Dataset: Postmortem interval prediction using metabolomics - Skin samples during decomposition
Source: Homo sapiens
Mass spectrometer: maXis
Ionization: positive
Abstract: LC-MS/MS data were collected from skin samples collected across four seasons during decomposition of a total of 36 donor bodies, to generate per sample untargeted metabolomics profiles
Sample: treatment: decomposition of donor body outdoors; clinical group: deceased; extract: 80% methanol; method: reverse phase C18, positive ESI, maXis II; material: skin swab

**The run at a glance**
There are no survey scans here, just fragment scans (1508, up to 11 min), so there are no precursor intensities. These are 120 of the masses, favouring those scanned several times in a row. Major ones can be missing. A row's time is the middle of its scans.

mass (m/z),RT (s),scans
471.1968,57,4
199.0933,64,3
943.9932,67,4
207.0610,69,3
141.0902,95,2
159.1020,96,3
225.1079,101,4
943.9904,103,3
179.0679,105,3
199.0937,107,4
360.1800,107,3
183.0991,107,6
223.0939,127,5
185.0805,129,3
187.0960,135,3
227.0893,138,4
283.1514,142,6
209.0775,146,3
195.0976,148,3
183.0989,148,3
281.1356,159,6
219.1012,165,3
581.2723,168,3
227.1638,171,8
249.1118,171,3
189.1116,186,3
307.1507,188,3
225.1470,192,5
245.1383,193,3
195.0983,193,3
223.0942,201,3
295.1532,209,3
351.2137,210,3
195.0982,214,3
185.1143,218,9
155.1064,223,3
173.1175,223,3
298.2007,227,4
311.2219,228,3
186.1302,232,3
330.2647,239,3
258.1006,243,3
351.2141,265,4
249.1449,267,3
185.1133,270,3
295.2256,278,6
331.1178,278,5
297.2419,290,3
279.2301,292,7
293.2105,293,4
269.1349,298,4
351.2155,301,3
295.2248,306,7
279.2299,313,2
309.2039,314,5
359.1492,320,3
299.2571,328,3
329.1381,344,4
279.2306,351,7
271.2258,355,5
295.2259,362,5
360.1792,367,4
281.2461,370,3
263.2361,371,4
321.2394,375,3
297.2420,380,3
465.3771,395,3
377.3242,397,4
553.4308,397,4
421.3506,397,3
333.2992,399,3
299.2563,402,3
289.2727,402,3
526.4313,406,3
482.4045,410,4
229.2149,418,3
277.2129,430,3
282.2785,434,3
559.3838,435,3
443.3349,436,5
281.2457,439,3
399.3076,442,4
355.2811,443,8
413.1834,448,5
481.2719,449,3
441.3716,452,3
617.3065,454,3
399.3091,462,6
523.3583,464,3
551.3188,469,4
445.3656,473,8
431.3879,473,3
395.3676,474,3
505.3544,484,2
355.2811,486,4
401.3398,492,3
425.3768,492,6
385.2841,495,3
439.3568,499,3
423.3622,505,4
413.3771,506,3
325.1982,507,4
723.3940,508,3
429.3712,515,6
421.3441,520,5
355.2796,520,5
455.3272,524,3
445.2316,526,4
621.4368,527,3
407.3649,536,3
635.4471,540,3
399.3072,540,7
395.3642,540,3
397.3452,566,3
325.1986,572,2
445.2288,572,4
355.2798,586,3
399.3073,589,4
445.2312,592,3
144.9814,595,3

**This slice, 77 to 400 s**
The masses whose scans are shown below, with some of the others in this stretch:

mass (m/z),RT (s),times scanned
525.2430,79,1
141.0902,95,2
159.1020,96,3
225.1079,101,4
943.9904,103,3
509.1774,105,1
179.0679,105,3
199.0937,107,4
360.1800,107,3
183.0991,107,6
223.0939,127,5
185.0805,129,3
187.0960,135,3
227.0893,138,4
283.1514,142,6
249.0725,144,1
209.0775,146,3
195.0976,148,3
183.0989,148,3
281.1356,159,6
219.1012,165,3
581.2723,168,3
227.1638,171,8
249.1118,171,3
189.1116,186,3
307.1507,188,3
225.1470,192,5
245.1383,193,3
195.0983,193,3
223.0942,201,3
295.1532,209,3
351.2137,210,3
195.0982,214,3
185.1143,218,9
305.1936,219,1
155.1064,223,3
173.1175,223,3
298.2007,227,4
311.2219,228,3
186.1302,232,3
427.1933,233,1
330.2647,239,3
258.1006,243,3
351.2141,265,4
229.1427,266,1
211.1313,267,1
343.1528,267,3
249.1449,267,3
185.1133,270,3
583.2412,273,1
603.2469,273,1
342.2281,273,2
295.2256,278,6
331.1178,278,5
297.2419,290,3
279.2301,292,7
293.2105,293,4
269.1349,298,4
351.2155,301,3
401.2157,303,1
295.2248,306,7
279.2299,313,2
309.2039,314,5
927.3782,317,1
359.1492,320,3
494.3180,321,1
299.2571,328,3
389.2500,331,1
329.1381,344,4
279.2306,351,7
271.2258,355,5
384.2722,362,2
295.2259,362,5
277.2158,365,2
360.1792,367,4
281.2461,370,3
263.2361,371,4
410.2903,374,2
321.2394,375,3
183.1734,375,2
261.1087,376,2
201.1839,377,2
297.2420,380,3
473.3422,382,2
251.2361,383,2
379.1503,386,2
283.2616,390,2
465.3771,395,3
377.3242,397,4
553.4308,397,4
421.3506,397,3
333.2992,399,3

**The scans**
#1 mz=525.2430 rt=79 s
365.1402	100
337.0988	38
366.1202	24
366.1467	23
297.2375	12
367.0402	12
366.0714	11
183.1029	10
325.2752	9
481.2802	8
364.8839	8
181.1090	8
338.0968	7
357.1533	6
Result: No confident formula. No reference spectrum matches.

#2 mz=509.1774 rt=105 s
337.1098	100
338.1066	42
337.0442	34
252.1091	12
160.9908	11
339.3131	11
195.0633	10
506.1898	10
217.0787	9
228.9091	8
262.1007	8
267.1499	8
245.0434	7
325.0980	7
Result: Formula candidates: C20H33N2O11S+, score 0.09. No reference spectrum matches.

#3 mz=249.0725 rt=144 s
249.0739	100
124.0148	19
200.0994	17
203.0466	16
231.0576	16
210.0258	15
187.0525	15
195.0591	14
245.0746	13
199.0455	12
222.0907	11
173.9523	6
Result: Ion formula probably C11H14NaO5+. This ion alone may not settle the call.

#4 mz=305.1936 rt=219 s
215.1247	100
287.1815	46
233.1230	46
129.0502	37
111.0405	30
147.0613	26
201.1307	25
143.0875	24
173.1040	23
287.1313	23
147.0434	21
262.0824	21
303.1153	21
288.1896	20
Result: Ion formula probably C15H29O6+. This scan alone may not settle the call. Some main peaks are unassigned, so the spectrum may be mixed.

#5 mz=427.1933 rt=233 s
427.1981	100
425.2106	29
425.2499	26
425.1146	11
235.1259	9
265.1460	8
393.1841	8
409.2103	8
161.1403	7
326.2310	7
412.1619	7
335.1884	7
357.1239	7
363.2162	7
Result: Fragments with one fitting formula: 161.1403 C6H17N4O+. No confident formula. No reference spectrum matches.

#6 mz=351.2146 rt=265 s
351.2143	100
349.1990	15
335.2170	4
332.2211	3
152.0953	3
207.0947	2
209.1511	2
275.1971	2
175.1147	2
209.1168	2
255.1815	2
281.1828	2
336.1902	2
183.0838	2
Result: Ion formula probably C20H31O5+. This scan alone may not settle the call.

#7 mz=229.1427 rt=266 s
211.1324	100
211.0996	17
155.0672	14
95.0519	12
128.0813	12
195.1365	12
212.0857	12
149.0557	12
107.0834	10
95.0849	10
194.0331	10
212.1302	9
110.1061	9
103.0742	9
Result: Composition C12H21O4+; not identified further. This scan alone may not settle the call.

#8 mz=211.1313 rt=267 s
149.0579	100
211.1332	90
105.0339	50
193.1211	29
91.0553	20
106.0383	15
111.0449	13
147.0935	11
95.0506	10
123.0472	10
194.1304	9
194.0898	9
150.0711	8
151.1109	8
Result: Composition C12H19O3+; not identified further. This scan alone may not settle the call.

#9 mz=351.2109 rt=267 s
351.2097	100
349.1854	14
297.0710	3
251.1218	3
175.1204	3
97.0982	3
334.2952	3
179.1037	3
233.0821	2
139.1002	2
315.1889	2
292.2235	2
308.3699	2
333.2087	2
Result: Losses from the precursor: 2 H2O to 315.1889. No confident formula. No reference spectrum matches.

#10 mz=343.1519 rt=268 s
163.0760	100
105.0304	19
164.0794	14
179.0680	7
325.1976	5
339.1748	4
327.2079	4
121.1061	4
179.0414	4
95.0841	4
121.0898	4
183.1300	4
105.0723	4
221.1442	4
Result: [M+H]+ of C20H22O5; best candidate, uncertain: Di(propylene glycol) dibenzoate, CC(COCC(C)OC(=O)c1ccccc1)OC(=O)c1ccccc1. Estimated probability 0.52.
Structure candidates for C20H22O5 [M+H]+, most likely first: Di(propylene glycol) dibenzoate, CC(COCC(C)OC(=O)c1ccccc1)OC(=O)c1ccccc1 0.52; 2-(2-benzoyloxypropoxy)propyl benzoate, CC(COC(=O)c1ccccc1)OCC(C)OC(=O)c1ccccc1 0.05; not listed 0.43
Fragment ions: 163.0760 C10H11O2+

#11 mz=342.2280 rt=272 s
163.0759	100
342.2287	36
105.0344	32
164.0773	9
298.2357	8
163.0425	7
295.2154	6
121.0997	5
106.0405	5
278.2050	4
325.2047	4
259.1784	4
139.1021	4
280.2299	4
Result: Ion formula probably C18H32NO5+. This scan alone may not settle the call. Estimated probability 0.79.
Fragment ions: 342.2287 C18H32NO5+ precursor; 325.2047 C18H29O5+; 298.2357 C17H32NO3+; 280.2299 C17H30NO2+; 163.0759 C10H11O2+; 121.0997 C9H13+; 105.0344 C7H5O+

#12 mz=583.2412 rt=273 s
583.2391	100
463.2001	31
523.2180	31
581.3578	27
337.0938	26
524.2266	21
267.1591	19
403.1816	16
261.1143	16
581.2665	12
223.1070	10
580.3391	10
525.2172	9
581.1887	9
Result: Losses from the precursor: C2H4O2 to 523.2180, C6H12O6 to 403.1816. No confident formula. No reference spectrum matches.

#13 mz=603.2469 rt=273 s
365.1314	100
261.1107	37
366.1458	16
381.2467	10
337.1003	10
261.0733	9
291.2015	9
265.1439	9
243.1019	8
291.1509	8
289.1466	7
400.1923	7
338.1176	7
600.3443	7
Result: Ion formula probably C37H35N2O6+. Estimated probability 0.58.
Fragment ions: 400.1923 C26H26NO3+; 338.1176 C23H16NO2+; 291.1509 C19H19N2O+; 265.1439 C15H21O4+; 261.0733 C14H13O5+; 243.1019 C15H15O3+

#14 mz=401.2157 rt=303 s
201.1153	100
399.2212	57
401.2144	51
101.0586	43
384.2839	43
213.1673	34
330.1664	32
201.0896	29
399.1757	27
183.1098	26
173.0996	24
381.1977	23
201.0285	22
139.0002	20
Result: Composition C20H33O8+; not identified further. This scan alone may not settle the call. Some main peaks are unassigned, so the spectrum may be mixed.

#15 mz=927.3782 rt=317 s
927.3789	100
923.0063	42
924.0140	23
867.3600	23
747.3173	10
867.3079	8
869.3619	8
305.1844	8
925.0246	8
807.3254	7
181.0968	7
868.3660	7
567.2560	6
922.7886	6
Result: Losses from the precursor: C2H4O2 to 867.3600, C6H12O6 to 747.3173. No confident formula. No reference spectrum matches.

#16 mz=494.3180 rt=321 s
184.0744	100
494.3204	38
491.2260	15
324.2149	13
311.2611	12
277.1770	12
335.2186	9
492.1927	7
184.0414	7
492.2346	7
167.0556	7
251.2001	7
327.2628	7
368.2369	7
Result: Tentatively the lipid LPC 16:1 (C24H48NO7P, [M+H]+). Estimated probability 0.58.
Fragment ions: 494.3204 C24H49NO7P+ precursor; 251.2001 C16H27O2+

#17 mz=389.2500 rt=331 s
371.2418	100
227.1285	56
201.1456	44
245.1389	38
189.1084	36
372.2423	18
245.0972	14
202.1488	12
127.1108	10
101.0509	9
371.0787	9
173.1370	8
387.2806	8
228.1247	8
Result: Losses from the precursor: H2O to 371.2418. No confident formula. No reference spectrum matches.

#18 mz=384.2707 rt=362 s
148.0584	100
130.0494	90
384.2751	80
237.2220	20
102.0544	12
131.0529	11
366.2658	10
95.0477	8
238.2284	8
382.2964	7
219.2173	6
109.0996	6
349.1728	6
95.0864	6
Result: Composition C21H38NO5+; not identified further. Estimated probability 0.97. Likely class: Carboxylic acids and derivatives.
Fragment ions: 384.2751 C21H38NO5+ precursor; 366.2658 C21H36NO4+; 237.2220 C16H29O+; 130.0494 C5H8NO3+; 109.0996 C8H13+; 102.0544 C4H8NO2+; 95.0864 C7H11+; 95.0477 C6H7O+

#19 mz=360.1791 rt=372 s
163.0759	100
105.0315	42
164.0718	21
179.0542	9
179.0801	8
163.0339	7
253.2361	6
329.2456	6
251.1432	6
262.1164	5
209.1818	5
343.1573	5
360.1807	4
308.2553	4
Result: Ion formula probably C20H26NO5+. Estimated probability 0.86. Likely class: Benzene and substituted derivatives. This scan alone may not settle the call.
Fragment ions: 360.1807 C20H26NO5+ precursor; 343.1573 C20H23O5+; 251.1432 C18H19O+; 164.0718 C9H10NO2+; 163.0759 C10H11O2+

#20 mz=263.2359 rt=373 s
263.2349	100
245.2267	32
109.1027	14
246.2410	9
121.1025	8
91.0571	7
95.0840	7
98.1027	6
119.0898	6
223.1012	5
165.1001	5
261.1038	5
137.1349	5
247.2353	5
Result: Composition C18H31O+; not identified further. May be an in-source fragment.

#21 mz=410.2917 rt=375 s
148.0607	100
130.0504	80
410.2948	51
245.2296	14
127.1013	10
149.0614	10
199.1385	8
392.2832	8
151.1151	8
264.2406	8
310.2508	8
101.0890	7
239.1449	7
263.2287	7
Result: Likely formula C23H39NO5 ([M+H]+, ion C23H40NO5+). Estimated probability 0.75. Likely class: Carboxylic acids and derivatives.
Fragment ions: 410.2948 C23H40NO5+ precursor; 392.2832 C23H38NO4+; 148.0607 C5H10NO4+; 130.0504 C5H8NO3+

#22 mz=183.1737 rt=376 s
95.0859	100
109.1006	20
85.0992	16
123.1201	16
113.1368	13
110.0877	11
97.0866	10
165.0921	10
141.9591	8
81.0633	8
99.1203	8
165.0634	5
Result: Composition C12H23O+; not identified further. This scan alone may not settle the call. Estimated probability 0.98.
Structure candidates, most likely first: Dodecanoic acid, CCCCCCCCCCCC(=O)O as [M+H-H2O]+ 0.18; Geosmin, CC1CCCC2(C)CCCCC12O as [M+H]+ 0.16; 6,10-dimethylbicyclo[4.4.0]decan-3-ol, CC1CCCC2(C)CCC(O)CC12 as [M+H]+ 0.03; not listed 0.63
Fragment ions: 109.1006 C8H13+; 95.0859 C7H11+

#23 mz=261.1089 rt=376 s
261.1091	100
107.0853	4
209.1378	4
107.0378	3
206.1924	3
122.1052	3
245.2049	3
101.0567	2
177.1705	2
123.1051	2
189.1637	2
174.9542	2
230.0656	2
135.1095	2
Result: Losses from the precursor: CH5N to 230.0656. No confident formula. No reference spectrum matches.

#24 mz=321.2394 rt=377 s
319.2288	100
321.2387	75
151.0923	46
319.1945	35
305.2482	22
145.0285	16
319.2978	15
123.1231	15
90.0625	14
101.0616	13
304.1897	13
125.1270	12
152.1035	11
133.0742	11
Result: Ion formula probably C20H33O3+. This scan alone may not settle the call.

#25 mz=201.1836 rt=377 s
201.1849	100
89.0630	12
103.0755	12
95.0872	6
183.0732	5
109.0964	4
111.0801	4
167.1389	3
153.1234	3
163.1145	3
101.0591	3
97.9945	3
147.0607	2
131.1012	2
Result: Likely formula C12H24O2 ([M+H]+, ion C12H25O2+).

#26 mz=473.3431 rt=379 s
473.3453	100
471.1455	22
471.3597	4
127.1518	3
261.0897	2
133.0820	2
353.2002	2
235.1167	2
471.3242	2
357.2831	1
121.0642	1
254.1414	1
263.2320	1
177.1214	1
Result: Ion formula probably C26H49O7+. This scan alone may not settle the call.

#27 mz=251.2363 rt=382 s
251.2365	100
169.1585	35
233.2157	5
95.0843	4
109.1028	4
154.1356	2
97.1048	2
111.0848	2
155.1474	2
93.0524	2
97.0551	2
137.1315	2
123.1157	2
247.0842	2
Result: Ion formula probably C17H31O+. Estimated probability 0.81.
Structure candidates for C17H30O [M+H]+, most likely first: 12-(2-Cyclopenten-1-yl)-2-dodecanone, CC(=O)CCCCCCCCCCC1C=CCC1 0.14; spiro[5.11]heptadecan-17-one, O=C1CCCCCCCCCCC12CCCCC2 0.07; 2,4-dicyclohexylpentan-3-one, CC(C(=O)C(C)C1CCCCC1)C1CCCCC1 0.06; 1,1-dicyclohexyl-3-methylbutan-2-one, CC(C)C(=O)C(C1CCCCC1)C1CCCCC1 0.03; CC1CCCC(C2CC3CC2C(C)C3(C)C)C1O 0.03; not listed 0.67
Fragment ions: 251.2365 C17H31O+ precursor; 169.1585 C11H21O+; 137.1315 C10H17+; 123.1157 C9H15+; 109.1028 C8H13+; 95.0843 C7H11+

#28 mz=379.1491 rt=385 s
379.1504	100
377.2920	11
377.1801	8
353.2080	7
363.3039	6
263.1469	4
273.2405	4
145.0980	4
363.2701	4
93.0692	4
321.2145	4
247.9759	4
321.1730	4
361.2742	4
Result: Composition C21H24NaO5+; not identified further. This ion alone may not settle the call.

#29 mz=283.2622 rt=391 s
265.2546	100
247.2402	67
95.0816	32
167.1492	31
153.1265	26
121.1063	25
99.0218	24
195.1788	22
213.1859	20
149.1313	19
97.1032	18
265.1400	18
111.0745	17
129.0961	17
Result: Composition C18H35O2+; not identified further. Some main peaks are unassigned, so the spectrum may be mixed.

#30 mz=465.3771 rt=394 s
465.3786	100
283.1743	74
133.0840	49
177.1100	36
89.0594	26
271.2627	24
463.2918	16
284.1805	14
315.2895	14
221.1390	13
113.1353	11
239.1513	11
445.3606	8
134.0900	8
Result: Likely formula C25H52O7 ([M+H]+, ion C25H53O7+). This scan alone may not settle the call. Estimated probability 0.74.
Structure candidates for C25H52O7 [M+H]+, most likely first: CCCCCCCCCCCCCOCCOCCOCCOCCOCCOCCO 0.27; CCCCCCCCOCCOCCOCCOCCOCCOCCOCCCCC 0.04; CC(C)CCCCCCCCCCOCCOCCOCCOCCOCCOCCO 0.04; CCCCCCCOCCOCCOCCOCCOCCOCCOCCCCCC 0.04; CCCCCCCCC(CCCC)OCCOCCOCCOCCOCCOCCO 0.03; not listed 0.58
Fragment ions: 465.3786 C25H53O7+ precursor; 315.2895 C19H39O3+; 283.1743 C12H27O7+; 271.2627 C17H35O2+; 239.1513 C10H23O6+

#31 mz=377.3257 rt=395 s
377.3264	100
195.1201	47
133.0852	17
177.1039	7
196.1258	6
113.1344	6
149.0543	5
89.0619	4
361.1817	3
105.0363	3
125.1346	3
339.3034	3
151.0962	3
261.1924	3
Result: Likely formula C21H44O5 ([M+H]+, ion C21H45O5+).

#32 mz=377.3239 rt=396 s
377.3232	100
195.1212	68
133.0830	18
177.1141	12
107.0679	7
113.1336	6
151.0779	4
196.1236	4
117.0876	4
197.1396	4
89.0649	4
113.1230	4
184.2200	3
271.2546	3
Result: Ion formula probably C21H45O5+. Estimated probability 0.61. Likely class: Organooxygen compounds.
Structure candidates for C21H44O5 [M+H]+, most likely first: 2-[2-[2-(2-tridecoxyethoxy)ethoxy]ethoxy]ethanol, CCCCCCCCCCCCCOCCOCCOCCOCCO 0.38; 2-[2-[2-(2-tridecan-6-yloxyethoxy)ethoxy]ethoxy]ethanol, CCCCCCCC(CCCCC)OCCOCCOCCOCCO 0.04; 2-[2-[2-(2-tridecan-7-yloxyethoxy)ethoxy]ethoxy]ethanol, CCCCCCC(CCCCCC)OCCOCCOCCOCCO 0.03; not listed 0.55
Fragment ions: 377.3232 C21H45O5+ precursor; 195.1212 C8H19O5+; 113.1336 C8H17+

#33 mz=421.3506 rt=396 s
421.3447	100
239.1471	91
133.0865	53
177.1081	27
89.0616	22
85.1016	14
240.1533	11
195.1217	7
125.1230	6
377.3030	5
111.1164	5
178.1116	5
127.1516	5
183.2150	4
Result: Fragments with one fitting formula: 111.1164 C8H15+, 85.1016 C6H13+. Formula candidates: C23H49O6+, score 0.35. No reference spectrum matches.

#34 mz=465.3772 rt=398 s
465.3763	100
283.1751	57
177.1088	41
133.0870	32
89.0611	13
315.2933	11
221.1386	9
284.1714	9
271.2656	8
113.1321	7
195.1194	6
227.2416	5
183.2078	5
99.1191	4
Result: Ion formula probably C25H53O7+. This scan alone may not settle the call. Estimated probability 0.83.
Structure candidates for C25H52O7 [M+H]+, most likely first: CCCCCCCCCCCCCOCCOCCOCCOCCOCCOCCO 0.23; CCCCCCCCOCCOCCOCCOCCOCCOCCOCCCCC 0.06; CCCCCCCOCCOCCOCCOCCOCCOCCOCCCCCC 0.05; CCCCCCCCCCCCCCOCC(O)COCCOCCOCCOCCO 0.03; CCCCCCCCC(CCCC)OCCOCCOCCOCCOCCOCCO 0.03; not listed 0.60
Fragment ions: 465.3763 C25H53O7+ precursor; 283.1751 C12H27O7+; 271.2656 C17H35O2+; 113.1321 C8H17+

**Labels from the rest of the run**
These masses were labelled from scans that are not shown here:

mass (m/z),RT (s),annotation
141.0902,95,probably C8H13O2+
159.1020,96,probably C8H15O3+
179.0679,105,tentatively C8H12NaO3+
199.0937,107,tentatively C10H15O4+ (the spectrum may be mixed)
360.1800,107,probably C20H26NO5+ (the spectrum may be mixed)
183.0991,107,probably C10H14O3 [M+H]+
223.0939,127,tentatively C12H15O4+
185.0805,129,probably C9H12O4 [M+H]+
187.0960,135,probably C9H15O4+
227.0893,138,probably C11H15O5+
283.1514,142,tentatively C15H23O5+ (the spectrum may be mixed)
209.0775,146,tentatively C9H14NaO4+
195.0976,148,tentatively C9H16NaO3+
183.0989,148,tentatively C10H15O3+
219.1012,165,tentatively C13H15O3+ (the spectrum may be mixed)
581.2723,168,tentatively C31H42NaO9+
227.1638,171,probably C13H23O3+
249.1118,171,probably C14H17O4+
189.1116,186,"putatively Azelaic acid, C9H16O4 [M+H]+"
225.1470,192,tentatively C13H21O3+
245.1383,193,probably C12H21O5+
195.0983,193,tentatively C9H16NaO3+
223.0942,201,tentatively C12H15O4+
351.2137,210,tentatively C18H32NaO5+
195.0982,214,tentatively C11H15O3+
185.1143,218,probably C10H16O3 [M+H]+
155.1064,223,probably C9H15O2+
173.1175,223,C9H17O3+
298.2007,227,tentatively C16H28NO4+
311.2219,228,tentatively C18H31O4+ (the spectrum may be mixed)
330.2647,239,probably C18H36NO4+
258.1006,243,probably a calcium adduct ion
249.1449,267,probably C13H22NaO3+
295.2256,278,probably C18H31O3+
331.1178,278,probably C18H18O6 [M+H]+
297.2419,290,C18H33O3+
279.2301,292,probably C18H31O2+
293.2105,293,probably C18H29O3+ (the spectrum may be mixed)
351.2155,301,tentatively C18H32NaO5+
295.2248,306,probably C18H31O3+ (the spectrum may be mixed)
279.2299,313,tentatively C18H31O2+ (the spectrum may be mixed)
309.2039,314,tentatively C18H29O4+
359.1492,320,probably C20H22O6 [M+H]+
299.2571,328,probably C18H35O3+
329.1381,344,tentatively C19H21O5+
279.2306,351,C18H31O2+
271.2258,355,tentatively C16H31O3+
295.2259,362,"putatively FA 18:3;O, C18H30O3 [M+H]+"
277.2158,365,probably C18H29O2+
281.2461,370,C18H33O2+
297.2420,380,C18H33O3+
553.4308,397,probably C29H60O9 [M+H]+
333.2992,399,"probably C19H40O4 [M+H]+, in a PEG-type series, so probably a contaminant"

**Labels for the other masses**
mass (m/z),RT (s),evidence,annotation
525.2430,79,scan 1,not assigned
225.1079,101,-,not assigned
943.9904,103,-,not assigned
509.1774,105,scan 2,not assigned
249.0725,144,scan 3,tentatively C11H14NaO5+
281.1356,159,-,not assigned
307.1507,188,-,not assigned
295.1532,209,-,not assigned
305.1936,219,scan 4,tentatively C15H29O6+ (the spectrum may be mixed)
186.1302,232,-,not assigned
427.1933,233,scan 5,not assigned
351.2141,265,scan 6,tentatively C20H31O5+
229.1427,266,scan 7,probably C12H21O4+
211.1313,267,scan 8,probably C12H19O3+
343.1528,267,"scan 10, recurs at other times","tentatively Di(propylene glycol) dibenzoate, C20H22O5 [M+H]+, usually a lab contaminant (perhaps background, or a peak's tail)"
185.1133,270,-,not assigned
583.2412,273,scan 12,not assigned
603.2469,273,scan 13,tentatively C37H35N2O6+
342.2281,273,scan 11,tentatively C18H32NO5+
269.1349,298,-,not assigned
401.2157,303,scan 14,probably C20H33O8+ (the spectrum may be mixed)
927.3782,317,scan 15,not assigned
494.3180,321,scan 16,"tentatively LPC 16:1, C24H48NO7P [M+H]+"
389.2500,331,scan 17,not assigned
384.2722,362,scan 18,C21H38NO5+
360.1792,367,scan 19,tentatively C20H26NO5+
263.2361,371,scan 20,probably C18H31O+
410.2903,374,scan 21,probably C23H39NO5 [M+H]+
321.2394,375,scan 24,tentatively C20H33O3+
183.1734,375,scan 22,probably C12H23O+
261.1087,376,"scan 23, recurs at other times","not assigned (perhaps background, or a peak's tail)"
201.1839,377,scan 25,probably C12H24O2 [M+H]+
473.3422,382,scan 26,tentatively C26H49O7+
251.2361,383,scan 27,tentatively C17H31O+
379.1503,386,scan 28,probably C21H24NaO5+
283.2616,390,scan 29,probably C18H35O2+ (the spectrum may be mixed)
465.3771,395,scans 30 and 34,"probably C25H52O7 [M+H]+, in a PEG-type series, so probably a contaminant"
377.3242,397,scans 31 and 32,"probably C21H44O5 [M+H]+, in a PEG-type series, so probably a contaminant"
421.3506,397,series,"likely a PEG-type polymer or detergent, in a series 44.026 Da apart in neutral mass"